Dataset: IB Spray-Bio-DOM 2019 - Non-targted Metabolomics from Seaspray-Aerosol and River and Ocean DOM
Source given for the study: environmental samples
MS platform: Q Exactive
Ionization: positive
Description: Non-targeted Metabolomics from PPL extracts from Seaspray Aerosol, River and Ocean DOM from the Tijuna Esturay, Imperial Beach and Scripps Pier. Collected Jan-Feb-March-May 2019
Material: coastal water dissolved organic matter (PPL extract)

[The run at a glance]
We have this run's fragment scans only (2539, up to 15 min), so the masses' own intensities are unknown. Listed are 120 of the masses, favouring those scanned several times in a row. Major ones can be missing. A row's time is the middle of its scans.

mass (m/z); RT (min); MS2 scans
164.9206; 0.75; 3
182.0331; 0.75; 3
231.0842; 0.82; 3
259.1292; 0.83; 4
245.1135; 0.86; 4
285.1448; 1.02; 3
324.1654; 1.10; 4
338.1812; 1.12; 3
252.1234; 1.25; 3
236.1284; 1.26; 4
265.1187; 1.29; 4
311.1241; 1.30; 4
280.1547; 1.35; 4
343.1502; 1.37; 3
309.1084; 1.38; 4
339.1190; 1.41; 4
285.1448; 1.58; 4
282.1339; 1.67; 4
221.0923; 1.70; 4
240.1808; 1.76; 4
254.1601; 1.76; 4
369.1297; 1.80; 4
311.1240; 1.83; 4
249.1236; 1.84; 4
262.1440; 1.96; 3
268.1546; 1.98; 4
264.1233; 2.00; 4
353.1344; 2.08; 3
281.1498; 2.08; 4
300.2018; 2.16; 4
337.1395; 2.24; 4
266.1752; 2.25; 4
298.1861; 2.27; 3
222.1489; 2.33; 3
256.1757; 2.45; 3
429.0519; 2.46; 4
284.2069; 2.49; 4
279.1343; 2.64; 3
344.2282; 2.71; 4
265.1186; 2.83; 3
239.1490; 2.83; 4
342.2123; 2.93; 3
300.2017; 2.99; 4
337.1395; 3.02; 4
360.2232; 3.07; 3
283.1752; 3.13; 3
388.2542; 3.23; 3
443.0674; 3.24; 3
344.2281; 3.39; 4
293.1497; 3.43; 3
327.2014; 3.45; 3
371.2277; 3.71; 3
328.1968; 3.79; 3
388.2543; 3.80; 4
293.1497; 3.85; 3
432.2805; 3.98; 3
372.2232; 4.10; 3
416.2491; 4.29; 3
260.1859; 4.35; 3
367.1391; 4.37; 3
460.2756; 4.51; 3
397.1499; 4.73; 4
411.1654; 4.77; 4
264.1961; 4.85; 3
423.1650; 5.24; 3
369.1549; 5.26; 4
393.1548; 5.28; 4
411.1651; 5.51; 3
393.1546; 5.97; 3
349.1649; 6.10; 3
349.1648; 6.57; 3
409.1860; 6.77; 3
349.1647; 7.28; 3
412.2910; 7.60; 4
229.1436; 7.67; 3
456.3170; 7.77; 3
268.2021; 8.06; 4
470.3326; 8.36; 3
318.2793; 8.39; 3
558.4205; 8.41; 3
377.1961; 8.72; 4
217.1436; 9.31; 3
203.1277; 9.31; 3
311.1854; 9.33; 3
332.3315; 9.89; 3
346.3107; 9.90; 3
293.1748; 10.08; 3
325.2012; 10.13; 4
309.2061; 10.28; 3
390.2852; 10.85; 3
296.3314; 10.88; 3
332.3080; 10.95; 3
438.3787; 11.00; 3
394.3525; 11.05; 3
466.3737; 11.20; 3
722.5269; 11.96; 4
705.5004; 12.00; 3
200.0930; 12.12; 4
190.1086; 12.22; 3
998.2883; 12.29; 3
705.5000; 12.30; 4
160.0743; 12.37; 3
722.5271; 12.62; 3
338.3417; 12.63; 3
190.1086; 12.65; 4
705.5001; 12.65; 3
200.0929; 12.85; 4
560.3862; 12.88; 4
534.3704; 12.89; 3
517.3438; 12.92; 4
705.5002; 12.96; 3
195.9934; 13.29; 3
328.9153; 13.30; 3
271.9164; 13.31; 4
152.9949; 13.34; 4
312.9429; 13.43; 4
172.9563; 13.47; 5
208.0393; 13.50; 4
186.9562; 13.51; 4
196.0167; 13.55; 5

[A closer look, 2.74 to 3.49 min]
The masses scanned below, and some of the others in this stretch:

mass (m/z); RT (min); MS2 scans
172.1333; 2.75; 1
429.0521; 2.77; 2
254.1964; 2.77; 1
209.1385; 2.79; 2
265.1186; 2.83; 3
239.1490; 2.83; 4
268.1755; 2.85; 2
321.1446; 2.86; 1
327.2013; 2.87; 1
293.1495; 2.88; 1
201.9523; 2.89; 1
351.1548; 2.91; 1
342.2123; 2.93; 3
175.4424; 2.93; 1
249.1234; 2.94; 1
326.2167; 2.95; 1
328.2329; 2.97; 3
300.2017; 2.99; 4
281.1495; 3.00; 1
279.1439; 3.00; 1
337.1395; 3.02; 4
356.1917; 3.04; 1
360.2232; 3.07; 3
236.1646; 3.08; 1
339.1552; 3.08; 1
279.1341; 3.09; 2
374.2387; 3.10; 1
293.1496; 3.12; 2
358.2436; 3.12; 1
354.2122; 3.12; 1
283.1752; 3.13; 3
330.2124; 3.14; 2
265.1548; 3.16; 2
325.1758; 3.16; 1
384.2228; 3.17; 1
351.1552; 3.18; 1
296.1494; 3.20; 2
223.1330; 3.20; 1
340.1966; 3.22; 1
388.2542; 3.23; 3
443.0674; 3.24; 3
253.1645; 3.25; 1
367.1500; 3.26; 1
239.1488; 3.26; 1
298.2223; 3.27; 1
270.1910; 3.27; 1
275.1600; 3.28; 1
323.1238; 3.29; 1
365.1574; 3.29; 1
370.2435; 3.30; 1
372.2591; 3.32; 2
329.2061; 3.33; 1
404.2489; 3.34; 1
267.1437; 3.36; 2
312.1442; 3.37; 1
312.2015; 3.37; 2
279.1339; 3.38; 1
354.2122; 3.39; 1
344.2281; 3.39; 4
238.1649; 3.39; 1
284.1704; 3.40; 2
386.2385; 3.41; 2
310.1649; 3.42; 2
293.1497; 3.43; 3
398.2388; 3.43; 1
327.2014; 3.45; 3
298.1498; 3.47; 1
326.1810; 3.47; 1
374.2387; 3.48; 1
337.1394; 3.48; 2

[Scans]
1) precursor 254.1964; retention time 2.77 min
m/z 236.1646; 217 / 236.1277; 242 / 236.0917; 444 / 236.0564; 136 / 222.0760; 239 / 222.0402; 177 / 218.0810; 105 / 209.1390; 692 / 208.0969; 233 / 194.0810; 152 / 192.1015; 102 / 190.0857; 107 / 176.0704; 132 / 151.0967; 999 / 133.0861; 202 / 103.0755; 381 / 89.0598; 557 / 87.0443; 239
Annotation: C11H28NO5+; most likely C11H24O5 as [M+NH4]+. No structure assigned. (p = 0.88).
Peak assignments:
m/z 209.1390 C9H21O5+ (C2H7N lost)
m/z 151.0967 C6H15O4+
m/z 133.0861 C6H13O3+
m/z 103.0755 C5H11O2+
m/z 89.0598 C4H9O2+
m/z 87.0443 C4H7O2+

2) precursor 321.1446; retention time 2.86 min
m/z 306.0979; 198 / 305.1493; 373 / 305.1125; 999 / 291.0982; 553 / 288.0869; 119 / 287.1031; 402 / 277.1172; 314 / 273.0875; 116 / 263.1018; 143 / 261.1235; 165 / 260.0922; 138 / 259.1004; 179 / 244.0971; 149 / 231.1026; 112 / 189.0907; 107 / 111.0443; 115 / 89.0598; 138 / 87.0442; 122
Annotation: Tentative composition C16H21N2O5+. This scan alone may not settle the call. (p = 0.90).
Peak assignments:
m/z 305.1125 C15H17N2O5+ (CH4 lost)
m/z 291.0982 C14H15N2O5+ (C2H6 lost)
m/z 287.1031 C15H15N2O4+
m/z 273.0875 C14H13N2O4+
m/z 261.1235 C14H17N2O3+ (C2H4O2 lost)
m/z 260.0922 C14H14NO4+ (C2H7NO lost)
m/z 244.0971 C14H14NO3+ (C2H7NO2 lost)
m/z 231.1026 C14H15O3+ (C2H6N2O2 lost)
m/z 189.0907 C12H13O2+
m/z 111.0443 C6H7O2+
m/z 89.0598 C4H9O2+
m/z 87.0442 C4H7O2+

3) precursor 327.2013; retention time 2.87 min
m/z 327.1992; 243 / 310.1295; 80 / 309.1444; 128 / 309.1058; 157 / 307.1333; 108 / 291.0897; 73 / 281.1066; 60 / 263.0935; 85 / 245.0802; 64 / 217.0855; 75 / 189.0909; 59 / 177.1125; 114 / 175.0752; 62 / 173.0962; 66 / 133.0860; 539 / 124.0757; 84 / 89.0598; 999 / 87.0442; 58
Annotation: [M+H]+ of C14H30O8; a weak lead is heptaethylene glycol, OCCOCCOCCOCCOCCOCCOCCO or something close to it. (p = 0.68).
Peak assignments:
m/z 327.1992 C14H31O8+ precursor
m/z 177.1125 C8H17O4+
m/z 175.0752 C11H11O2+
m/z 173.0962 C12H13O+
m/z 133.0860 C6H13O3+
m/z 89.0598 C4H9O2+
m/z 87.0442 C4H7O2+
Chance of each structure for C14H30O8 [M+H]+:
heptaethylene glycol, OCCOCCOCCOCCOCCOCCOCCO 14%
something else 86%

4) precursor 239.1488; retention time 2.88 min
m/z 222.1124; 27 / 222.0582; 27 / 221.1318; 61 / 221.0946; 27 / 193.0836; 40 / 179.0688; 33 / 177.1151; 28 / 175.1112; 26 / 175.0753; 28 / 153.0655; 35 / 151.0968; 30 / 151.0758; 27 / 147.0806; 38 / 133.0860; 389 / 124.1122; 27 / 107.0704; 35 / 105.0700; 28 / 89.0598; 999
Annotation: [M+H]+ of C10H22O6; a weak lead is pentaethylene glycol, OCCOCCOCCOCCOCCO or something close to it. (p = 0.57). Class: Organooxygen compounds.
Peak assignments:
m/z 133.0860 C6H13O3+
m/z 89.0598 C4H9O2+
Chance of each structure for C10H22O6 [M+H]+:
pentaethylene glycol, OCCOCCOCCOCCOCCO 43%
something else 57%

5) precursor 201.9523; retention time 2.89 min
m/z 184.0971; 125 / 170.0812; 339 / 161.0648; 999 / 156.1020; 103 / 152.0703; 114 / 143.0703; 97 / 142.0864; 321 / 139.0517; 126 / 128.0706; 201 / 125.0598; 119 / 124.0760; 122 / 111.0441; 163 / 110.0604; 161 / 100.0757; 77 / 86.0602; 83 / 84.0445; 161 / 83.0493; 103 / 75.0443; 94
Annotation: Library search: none. No formula scored well.

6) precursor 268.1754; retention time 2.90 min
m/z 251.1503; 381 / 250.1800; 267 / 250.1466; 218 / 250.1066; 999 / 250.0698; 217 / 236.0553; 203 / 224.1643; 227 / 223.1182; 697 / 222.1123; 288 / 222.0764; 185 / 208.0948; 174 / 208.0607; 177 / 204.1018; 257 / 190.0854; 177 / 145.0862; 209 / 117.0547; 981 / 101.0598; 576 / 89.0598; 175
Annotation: C11H26NO6+; most likely C11H22O6 as [M+NH4]+. No structure assigned.

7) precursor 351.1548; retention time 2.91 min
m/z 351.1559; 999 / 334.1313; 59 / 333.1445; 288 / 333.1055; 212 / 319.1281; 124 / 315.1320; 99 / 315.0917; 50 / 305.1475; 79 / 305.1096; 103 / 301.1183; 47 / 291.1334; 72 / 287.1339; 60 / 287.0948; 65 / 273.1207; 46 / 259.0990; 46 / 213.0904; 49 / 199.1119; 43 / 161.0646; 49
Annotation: Tentative composition C17H23N2O6+. This scan alone may not settle the call.

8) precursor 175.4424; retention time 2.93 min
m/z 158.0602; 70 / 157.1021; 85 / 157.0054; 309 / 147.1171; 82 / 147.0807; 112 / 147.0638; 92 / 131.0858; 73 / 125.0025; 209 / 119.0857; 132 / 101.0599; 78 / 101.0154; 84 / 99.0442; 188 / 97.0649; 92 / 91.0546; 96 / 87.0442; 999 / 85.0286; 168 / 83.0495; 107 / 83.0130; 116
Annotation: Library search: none. No formula scored well.

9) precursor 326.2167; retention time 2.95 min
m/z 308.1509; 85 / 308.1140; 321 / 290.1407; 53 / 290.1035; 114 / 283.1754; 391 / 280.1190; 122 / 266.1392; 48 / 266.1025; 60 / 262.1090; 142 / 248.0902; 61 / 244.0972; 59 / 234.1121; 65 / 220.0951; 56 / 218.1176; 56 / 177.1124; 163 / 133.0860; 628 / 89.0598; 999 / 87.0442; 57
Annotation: Tentative composition C14H32NO7+. (p = 0.53).
Peak assignments:
m/z 283.1754 C12H27O7+ (C2H5N lost)
m/z 177.1124 C8H17O4+
m/z 133.0860 C6H13O3+
m/z 89.0598 C4H9O2+
m/z 87.0442 C4H7O2+

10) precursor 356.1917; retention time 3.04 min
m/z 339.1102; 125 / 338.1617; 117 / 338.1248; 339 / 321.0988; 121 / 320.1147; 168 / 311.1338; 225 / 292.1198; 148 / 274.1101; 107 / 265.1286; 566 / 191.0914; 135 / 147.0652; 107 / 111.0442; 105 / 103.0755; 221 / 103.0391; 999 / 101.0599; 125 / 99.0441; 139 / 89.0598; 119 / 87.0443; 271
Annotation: C14H30NO9+; most likely C14H26O9 as [M+NH4]+. No structure assigned. (p = 0.79). Class: Carboxylic acids and derivatives.
Peak assignments:
m/z 311.1338 C12H23O9+ (C2H7N lost)
m/z 265.1286 C11H21O7+ (C3H9NO2 lost)
m/z 191.0914 C8H15O5+
m/z 147.0652 C6H11O4+
m/z 111.0442 C6H7O2+
m/z 103.0755 C5H11O2+
m/z 103.0391 C4H7O3+
m/z 101.0599 C5H9O2+
m/z 99.0441 C5H7O2+
m/z 89.0598 C4H9O2+
m/z 87.0443 C4H7O2+
Chance of each structure for C14H26O9 [M+NH4]+:
CCOC(=O)COCCOCCOCCOCCOCC(=O)O 21%
something else 79%

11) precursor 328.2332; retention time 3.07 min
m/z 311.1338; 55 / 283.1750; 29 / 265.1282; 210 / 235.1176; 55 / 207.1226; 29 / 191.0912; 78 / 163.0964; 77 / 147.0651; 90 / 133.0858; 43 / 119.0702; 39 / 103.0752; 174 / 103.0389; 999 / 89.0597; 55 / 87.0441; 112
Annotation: [M+NH4]+ of C14H30O7; best candidate, uncertain: CCOCCOCCOCCOCCOCCOCCO. (p = 0.57). Class: Organooxygen compounds. This scan alone may not settle the call.
Peak assignments:
m/z 163.0964 C7H15O4+
m/z 147.0651 C6H11O4+
m/z 133.0858 C6H13O3+
m/z 103.0752 C5H11O2+
m/z 103.0389 C4H7O3+
m/z 89.0597 C4H9O2+
m/z 87.0441 C4H7O2+
Chance of each structure for C14H30O7 [M+NH4]+:
CCOCCOCCOCCOCCOCCOCCO 57%
something else 43%

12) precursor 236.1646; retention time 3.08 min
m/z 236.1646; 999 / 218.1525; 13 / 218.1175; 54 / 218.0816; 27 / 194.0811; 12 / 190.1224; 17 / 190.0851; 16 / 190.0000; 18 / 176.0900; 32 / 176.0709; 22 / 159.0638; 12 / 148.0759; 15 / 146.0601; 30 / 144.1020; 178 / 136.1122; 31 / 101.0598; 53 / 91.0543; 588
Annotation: The ion is C14H22NO2+. (p = 0.99).
Peak assignments:
m/z 236.1646 C14H22NO2+ precursor
m/z 144.1020 C7H14NO2+ (C7H8 lost)
m/z 136.1122 C9H14N+
m/z 101.0598 C5H9O2+
m/z 91.0543 C7H7+
Chance of each structure:
benzyl-(4-methoxy-4-oxobutyl)-dimethylazanium, COC(=O)CCC[N+](C)(C)Cc1ccccc1 as [M]+ 24%
5-(1-phenylpropan-2-ylamino)pentanoic acid, CC(Cc1ccccc1)NCCCCC(=O)O as [M+H]+ 5%
something else 71%

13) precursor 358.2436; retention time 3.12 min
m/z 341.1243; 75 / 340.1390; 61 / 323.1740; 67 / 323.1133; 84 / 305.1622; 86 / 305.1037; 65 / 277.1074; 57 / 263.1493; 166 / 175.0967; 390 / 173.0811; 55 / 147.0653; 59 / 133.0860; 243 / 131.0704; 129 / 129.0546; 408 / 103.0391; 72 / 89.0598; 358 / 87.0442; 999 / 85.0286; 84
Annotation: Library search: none. No formula scored well. Low-mass fragments fit 147.0653 C6H11O4+, 133.0860 C6H13O3+, 131.0704 C6H11O3+, 129.0546 C6H9O3+, 103.0391 C4H7O3+, 89.0598 C4H9O2+, 87.0442 C4H7O2+, 85.0286 C4H5O2+.

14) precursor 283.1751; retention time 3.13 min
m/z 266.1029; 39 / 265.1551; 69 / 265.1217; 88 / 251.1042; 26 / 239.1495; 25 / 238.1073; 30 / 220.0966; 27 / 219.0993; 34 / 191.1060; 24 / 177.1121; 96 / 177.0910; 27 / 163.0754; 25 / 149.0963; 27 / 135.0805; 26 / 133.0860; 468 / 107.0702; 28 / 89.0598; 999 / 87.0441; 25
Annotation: [M+H]+ of C12H26O7; best candidate, uncertain: Hexaethylene glycol, OCCOCCOCCOCCOCCOCCO. (p = 0.70). Class: Organooxygen compounds.
Peak assignments:
m/z 177.1121 C8H17O4+
m/z 133.0860 C6H13O3+
m/z 89.0598 C4H9O2+
Chance of each structure for C12H26O7 [M+H]+:
Hexaethylene glycol, OCCOCCOCCOCCOCCOCCO 70%
something else 30%

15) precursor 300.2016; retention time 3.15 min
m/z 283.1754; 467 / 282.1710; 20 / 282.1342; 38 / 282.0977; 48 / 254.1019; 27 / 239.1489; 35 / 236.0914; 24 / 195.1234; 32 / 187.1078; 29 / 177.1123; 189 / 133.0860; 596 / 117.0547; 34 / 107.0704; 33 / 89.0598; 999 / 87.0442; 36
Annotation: [M+NH4]+ of C12H26O7, probably Hexaethylene glycol, OCCOCCOCCOCCOCCOCCO. (p = 0.77). Class: Organooxygen compounds.
Peak assignments:
m/z 283.1754 C12H27O7+ (NH3 lost)
m/z 133.0860 C6H13O3+ from *CCOCCOCCO
m/z 89.0598 C4H9O2+ from *CCOCCO
Chance of each structure for C12H26O7 [M+NH4]+:
Hexaethylene glycol, OCCOCCOCCOCCOCCOCCO 77%
something else 23%

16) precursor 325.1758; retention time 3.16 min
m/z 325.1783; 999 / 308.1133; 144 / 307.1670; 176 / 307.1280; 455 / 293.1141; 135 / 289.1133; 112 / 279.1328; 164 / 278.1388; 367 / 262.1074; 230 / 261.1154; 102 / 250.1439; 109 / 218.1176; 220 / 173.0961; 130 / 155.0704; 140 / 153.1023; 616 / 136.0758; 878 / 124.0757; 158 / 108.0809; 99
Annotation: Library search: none. No formula scored well. Losses from the precursor: C2H5NO2 to 250.1439. Low-mass fragments fit 155.0704 C8H11O3+, 153.1023 C8H13N2O+, 136.0758 C8H10NO+, 124.0757 C7H10NO+, 108.0809 C7H10N+.

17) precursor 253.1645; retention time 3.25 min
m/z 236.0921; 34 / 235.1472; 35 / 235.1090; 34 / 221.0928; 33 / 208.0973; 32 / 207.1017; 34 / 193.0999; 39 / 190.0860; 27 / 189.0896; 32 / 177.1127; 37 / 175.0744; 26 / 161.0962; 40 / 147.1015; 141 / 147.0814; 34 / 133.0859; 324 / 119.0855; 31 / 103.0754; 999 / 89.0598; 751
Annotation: [M+H]+ of C11H24O6; a weak lead is 2,5,8,11,14-Pentaoxahexadecan-16-ol, COCCOCCOCCOCCOCCO or something close to it. (p = 0.56). Class: Organooxygen compounds.
Peak assignments:
m/z 147.1015 C7H15O3+
m/z 133.0859 C6H13O3+
m/z 103.0754 C5H11O2+
m/z 89.0598 C4H9O2+
Chance of each structure for C11H24O6 [M+H]+:
2,5,8,11,14-Pentaoxahexadecan-16-ol, COCCOCCOCCOCCOCCO 22%
something else 78%

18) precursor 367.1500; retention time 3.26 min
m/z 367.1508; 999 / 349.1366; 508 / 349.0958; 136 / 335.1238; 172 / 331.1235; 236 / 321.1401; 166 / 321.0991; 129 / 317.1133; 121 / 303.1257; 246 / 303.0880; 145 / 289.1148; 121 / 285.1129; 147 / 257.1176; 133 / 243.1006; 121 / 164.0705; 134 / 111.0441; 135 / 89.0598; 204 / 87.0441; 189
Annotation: Tentative composition C17H23N2O7+. This ion alone may not settle the call.

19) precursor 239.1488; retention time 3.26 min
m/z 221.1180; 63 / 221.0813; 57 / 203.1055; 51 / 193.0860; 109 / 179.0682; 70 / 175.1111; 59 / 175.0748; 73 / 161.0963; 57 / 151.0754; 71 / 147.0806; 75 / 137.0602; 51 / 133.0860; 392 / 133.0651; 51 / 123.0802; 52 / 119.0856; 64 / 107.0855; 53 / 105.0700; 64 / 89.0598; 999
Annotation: [M+H]+ of C10H22O6; a weak lead is pentaethylene glycol, OCCOCCOCCOCCOCCO or something close to it. (p = 0.57).
Peak assignments:
m/z 151.0754 C9H11O2+
m/z 137.0602 C8H9O2+
m/z 133.0860 C6H13O3+
m/z 123.0802 C8H11O+
m/z 119.0856 C9H11+
m/z 107.0855 C8H11+
m/z 105.0700 C8H9+
m/z 89.0598 C4H9O2+
Chance of each structure for C10H22O6 [M+H]+:
pentaethylene glycol, OCCOCCOCCOCCOCCO 43%
something else 57%

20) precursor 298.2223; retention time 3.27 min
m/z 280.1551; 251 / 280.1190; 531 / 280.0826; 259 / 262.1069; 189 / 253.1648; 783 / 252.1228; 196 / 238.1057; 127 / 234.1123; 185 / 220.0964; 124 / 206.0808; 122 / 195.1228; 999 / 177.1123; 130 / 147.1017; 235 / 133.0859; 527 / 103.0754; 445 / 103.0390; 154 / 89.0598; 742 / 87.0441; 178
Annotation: C13H32NO6+; most likely C13H28O6 as [M+NH4]+. No structure assigned. (p = 0.78).
Peak assignments:
m/z 253.1648 C11H25O6+ (C2H7N lost)
m/z 195.1228 C8H19O5+
m/z 147.1017 C7H15O3+
m/z 133.0859 C6H13O3+
m/z 103.0754 C5H11O2+
m/z 103.0390 C4H7O3+
m/z 89.0598 C4H9O2+
m/z 87.0441 C4H7O2+

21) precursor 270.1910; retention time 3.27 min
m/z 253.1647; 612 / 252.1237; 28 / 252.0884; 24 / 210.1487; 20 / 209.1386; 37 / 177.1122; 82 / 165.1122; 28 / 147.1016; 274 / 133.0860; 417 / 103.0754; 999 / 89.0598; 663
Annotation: Comes out with scan 17, and the two masses fit one molecule, C11H24O6, as [M+H]+ there and [M+NH4]+ here. 2,5,8,11,14-Pentaoxahexadecan-16-ol, COCCOCCOCCOCCOCCO; C11H24O6, [M+NH4]+. No standard was run. (p = 0.95). Class: Organooxygen compounds.
Peak assignments:
m/z 253.1647 C11H25O6+ (NH3 lost)
m/z 177.1122 C8H17O4+
m/z 147.1016 C7H15O3+ from *CCOCCOCCOC
m/z 133.0860 C6H13O3+
m/z 103.0754 C5H11O2+ from *CCOCCOC
m/z 89.0598 C4H9O2+
Chance of each structure for C11H24O6 [M+NH4]+:
2,5,8,11,14-Pentaoxahexadecan-16-ol, COCCOCCOCCOCCOCCO 95%
something else 5%

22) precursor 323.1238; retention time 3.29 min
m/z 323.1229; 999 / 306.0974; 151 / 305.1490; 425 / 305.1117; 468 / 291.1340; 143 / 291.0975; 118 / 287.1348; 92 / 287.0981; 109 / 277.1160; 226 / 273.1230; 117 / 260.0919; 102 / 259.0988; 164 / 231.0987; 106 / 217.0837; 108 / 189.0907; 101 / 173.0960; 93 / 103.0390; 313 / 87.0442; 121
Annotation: Tentative composition C15H19N2O6+. This scan alone may not settle the call.

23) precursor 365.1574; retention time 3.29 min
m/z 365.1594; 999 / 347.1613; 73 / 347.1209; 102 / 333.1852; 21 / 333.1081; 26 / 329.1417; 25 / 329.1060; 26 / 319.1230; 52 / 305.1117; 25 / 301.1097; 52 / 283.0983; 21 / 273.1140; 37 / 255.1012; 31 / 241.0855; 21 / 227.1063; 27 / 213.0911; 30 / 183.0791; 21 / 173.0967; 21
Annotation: The ion is C14H30KO8+. This ion alone may not settle the call.

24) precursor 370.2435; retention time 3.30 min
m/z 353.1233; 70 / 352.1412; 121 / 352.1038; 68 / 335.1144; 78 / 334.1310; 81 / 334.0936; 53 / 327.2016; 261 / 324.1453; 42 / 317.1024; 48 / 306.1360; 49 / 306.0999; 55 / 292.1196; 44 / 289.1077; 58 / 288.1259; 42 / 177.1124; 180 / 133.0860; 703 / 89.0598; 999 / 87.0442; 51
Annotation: C16H36NO8+; most likely C16H32O8 as [M+NH4]+. No structure assigned. (p = 0.85).
Peak assignments:
m/z 327.2016 C14H31O8+ (C2H5N lost)
m/z 177.1124 C8H17O4+
m/z 133.0860 C6H13O3+
m/z 89.0598 C4H9O2+
m/z 87.0442 C4H7O2+
Chance of each structure:
NCCOCCOCCOCCOCCOCCOCCOCCO as [M+H]+ 14%
1,4,7,10,13,16,19,22-octaoxacyclotetracosane, C1COCCOCCOCCOCCOCCOCCOCCO1 as [M+NH4]+ 5%
something else 81%

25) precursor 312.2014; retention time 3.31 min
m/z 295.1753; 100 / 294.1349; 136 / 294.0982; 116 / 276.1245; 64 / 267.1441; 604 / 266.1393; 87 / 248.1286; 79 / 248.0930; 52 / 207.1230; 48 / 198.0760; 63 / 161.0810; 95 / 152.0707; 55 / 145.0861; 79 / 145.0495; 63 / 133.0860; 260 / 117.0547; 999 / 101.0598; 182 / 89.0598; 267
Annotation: C13H30NO7+; most likely C13H26O7 as [M+NH4]+. No structure assigned. (p = 0.75).
Peak assignments:
m/z 295.1753 C13H27O7+ (NH3 lost)
m/z 267.1441 C11H23O7+ (C2H7N lost)
m/z 207.1230 C9H19O5+
m/z 161.0810 C7H13O4+
m/z 152.0707 C8H10NO2+
m/z 145.0861 C7H13O3+
m/z 145.0495 C6H9O4+
m/z 133.0860 C6H13O3+
m/z 117.0547 C5H9O3+
m/z 101.0598 C5H9O2+
m/z 89.0598 C4H9O2+

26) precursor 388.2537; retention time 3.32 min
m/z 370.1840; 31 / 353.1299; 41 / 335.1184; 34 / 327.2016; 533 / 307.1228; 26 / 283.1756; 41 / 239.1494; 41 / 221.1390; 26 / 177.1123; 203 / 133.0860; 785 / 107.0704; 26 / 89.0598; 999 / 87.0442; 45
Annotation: [M+NH4]+ of C16H34O9, probably Octaethylene glycol, OCCOCCOCCOCCOCCOCCOCCOCCO. (p = 0.88). Class: Organooxygen compounds.
Peak assignments:
m/z 327.2016 C14H31O8+ from *OCCOCCOCCOCCOCCOCCOCCO
m/z 283.1756 C12H27O7+ from *OCCOCCOCCOCCOCCOCCO
m/z 239.1494 C10H23O6+ from *OCCOCCOCCOCCOCCO
m/z 177.1123 C8H17O4+ from *CCOCCOCCOCCO
m/z 133.0860 C6H13O3+ from *CCOCCOCCO
m/z 89.0598 C4H9O2+ from *CCOCCO
m/z 87.0442 C4H7O2+
Chance of each structure for C16H34O9 [M+NH4]+:
Octaethylene glycol, OCCOCCOCCOCCOCCOCCOCCOCCO 88%
something else 12%

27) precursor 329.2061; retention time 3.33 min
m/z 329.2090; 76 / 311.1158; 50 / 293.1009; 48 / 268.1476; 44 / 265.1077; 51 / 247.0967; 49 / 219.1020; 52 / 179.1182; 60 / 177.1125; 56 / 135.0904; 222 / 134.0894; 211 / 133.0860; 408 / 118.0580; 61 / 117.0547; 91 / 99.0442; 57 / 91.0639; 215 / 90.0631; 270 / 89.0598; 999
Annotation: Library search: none. No formula scored well. Low-mass fragments fit 133.0860 C6H13O3+, 117.0547 C5H9O3+, 99.0442 C5H7O2+, 89.0598 C4H9O2+.

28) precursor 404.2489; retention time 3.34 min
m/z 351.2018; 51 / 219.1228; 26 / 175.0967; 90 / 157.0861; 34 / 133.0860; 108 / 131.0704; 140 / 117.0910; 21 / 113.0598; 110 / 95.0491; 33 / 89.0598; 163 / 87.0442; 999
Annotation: Tentative composition C16H38NO10+. This ion alone may not settle the call. (p = 0.73).
Peak assignments:
m/z 351.2018 C16H31O8+ (2 H2O + NH3 lost)
m/z 175.0967 C8H15O4+
m/z 133.0860 C6H13O3+
m/z 131.0704 C6H11O3+
m/z 113.0598 C6H9O2+
m/z 89.0598 C4H9O2+
m/z 87.0442 C4H7O2+

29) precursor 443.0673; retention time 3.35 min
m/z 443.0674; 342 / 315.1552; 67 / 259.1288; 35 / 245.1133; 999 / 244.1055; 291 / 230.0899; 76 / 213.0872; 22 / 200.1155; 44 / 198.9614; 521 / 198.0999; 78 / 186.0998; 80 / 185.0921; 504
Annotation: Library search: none. Ranked ion formulas (unconfirmed): C18H20ClN2O7S+ 0.09.

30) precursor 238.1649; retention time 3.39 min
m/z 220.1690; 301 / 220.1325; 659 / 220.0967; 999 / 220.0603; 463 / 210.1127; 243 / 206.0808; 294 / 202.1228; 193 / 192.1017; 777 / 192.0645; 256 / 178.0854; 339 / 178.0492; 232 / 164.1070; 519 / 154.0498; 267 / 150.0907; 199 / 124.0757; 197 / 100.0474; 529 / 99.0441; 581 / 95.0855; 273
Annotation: The ion is C10H24NO5+. This scan alone may not settle the call.

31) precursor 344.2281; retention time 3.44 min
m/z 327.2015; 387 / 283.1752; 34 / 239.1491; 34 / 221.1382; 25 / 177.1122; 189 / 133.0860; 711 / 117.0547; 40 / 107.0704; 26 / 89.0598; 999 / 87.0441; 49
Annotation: [M+NH4]+ of C14H30O8; best candidate, uncertain: heptaethylene glycol, OCCOCCOCCOCCOCCOCCOCCO. (p = 0.56). Class: Organooxygen compounds.
Peak assignments:
m/z 327.2015 C14H31O8+ (NH3 lost)
m/z 177.1122 C8H17O4+
m/z 133.0860 C6H13O3+
m/z 117.0547 C5H9O3+
m/z 89.0598 C4H9O2+
m/z 87.0441 C4H7O2+
Chance of each structure for C14H30O8 [M+NH4]+:
heptaethylene glycol, OCCOCCOCCOCCOCCOCCOCCO 56%
something else 44%

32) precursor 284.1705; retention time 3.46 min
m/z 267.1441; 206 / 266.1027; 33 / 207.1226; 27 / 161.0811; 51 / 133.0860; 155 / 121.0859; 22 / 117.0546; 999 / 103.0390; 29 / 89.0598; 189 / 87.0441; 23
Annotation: [M+NH4]+ of C11H22O7; best candidate, uncertain: COC(=O)COCCOCCOCCOCCO. (p = 0.69). Class: Carboxylic acids and derivatives.
Peak assignments:
m/z 267.1441 C11H23O7+ (NH3 lost)
m/z 133.0860 C6H13O3+
m/z 117.0546 C5H9O3+
m/z 89.0598 C4H9O2+
Chance of each structure for C11H22O7 [M+NH4]+:
COC(=O)COCCOCCOCCOCCO 69%
something else 31%

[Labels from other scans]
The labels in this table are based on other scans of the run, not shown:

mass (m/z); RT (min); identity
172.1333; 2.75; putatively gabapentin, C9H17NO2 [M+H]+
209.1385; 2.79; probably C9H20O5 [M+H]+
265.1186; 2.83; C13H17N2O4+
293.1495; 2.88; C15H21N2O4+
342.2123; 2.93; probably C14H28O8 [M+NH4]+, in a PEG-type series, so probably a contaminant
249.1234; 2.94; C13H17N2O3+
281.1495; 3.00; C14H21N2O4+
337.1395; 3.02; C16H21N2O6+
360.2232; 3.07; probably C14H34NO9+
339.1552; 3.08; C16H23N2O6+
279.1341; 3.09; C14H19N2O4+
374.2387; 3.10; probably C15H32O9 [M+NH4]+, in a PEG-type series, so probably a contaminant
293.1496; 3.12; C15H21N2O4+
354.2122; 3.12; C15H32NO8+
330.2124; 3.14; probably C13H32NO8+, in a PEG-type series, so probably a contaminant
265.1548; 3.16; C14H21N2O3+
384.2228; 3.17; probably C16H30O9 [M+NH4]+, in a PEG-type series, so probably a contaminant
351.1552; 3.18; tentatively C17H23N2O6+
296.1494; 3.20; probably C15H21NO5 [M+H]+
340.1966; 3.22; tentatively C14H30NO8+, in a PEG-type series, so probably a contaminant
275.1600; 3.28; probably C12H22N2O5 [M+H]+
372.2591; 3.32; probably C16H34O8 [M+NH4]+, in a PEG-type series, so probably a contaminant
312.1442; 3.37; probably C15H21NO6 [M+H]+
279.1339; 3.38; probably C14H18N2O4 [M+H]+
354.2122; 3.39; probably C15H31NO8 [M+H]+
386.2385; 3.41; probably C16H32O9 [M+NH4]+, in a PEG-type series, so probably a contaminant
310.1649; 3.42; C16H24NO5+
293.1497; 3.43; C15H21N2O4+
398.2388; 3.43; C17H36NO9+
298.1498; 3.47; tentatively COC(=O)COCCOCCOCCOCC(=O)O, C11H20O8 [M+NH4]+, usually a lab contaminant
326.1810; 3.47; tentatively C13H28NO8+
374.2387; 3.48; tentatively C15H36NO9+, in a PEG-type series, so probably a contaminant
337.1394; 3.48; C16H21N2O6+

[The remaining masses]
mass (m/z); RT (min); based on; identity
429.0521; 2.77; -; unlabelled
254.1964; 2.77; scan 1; probably C11H24O5 [M+NH4]+
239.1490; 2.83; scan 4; tentatively pentaethylene glycol or an isomer, C10H22O6 [M+H]+, usually a lab contaminant
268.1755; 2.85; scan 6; probably C11H22O6 [M+NH4]+, in a PEG-type series, so probably a contaminant
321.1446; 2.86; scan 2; tentatively C16H21N2O5+
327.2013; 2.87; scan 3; tentatively heptaethylene glycol or an isomer, C14H30O8 [M+H]+, usually a lab contaminant
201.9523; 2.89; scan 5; unlabelled
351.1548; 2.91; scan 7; tentatively C17H23N2O6+
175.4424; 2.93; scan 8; unlabelled
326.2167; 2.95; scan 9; tentatively C14H32NO7+
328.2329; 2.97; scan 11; tentatively CCOCCOCCOCCOCCOCCOCCO, C14H30O7 [M+NH4]+, usually a lab contaminant
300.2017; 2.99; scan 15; likely Hexaethylene glycol, C12H26O7 [M+NH4]+, usually a lab contaminant
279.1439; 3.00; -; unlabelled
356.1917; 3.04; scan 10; probably C14H26O9 [M+NH4]+
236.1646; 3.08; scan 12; C14H22NO2+
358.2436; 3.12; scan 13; unlabelled
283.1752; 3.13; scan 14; tentatively Hexaethylene glycol, C12H26O7 [M+H]+, usually a lab contaminant
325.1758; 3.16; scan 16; unlabelled
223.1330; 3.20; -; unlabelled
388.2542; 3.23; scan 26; likely Octaethylene glycol, C16H34O9 [M+NH4]+, usually a lab contaminant
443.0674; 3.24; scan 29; unlabelled
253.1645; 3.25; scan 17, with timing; probably [M+H]+ of the molecule that gives 270.1910 (2,5,8,11,14-Pentaoxahexadecan-16-ol), usually a lab contaminant
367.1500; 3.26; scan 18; tentatively C17H23N2O7+
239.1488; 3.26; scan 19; tentatively pentaethylene glycol or an isomer, C10H22O6 [M+H]+, usually a lab contaminant
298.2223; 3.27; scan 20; probably C13H28O6 [M+NH4]+
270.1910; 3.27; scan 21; 2,5,8,11,14-Pentaoxahexadecan-16-ol, C11H24O6 [M+NH4]+, usually a lab contaminant
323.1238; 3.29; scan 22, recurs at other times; tentatively C15H19N2O6+ (perhaps background, or a peak's tail)
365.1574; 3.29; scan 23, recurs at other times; probably C14H30KO8+ (perhaps background, or a peak's tail)
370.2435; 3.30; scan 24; probably C16H32O8 [M+NH4]+
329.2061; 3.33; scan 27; unlabelled
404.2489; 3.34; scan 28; tentatively C16H38NO10+
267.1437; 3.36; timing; probably [M+H]+ of the molecule that gives 284.1704 (tentatively COC(=O)COCCOCCOCCOCCO), usually a lab contaminant
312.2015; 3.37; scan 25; probably C13H26O7 [M+NH4]+, in a PEG-type series, so probably a contaminant
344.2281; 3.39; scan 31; tentatively heptaethylene glycol, C14H30O8 [M+NH4]+, usually a lab contaminant
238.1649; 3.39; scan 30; probably C10H24NO5+
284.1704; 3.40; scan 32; tentatively COC(=O)COCCOCCOCCOCCO, C11H22O7 [M+NH4]+, usually a lab contaminant
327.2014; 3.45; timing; probably [M+H]+ of the molecule that gives 344.2281 (tentatively heptaethylene glycol), usually a lab contaminant

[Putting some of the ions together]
- At 3.27 min, 2 masses probably come from one molecule, 2,5,8,11,14-Pentaoxahexadecan-16-ol (C11H24O6), usually a lab contaminant: 270.1910 [M+NH4]+ and 253.1645 [M+H]+.
- At 3.39 min, 2 masses probably come from one molecule, tentatively heptaethylene glycol (C14H30O8), usually a lab contaminant: 344.2281 [M+NH4]+ and 327.2014 [M+H]+.
- At 3.40 min, 2 masses probably come from one molecule, tentatively COC(=O)COCCOCCOCCOCCO (C11H22O7), usually a lab contaminant: 284.1704 [M+NH4]+ and 267.1437 [M+H]+.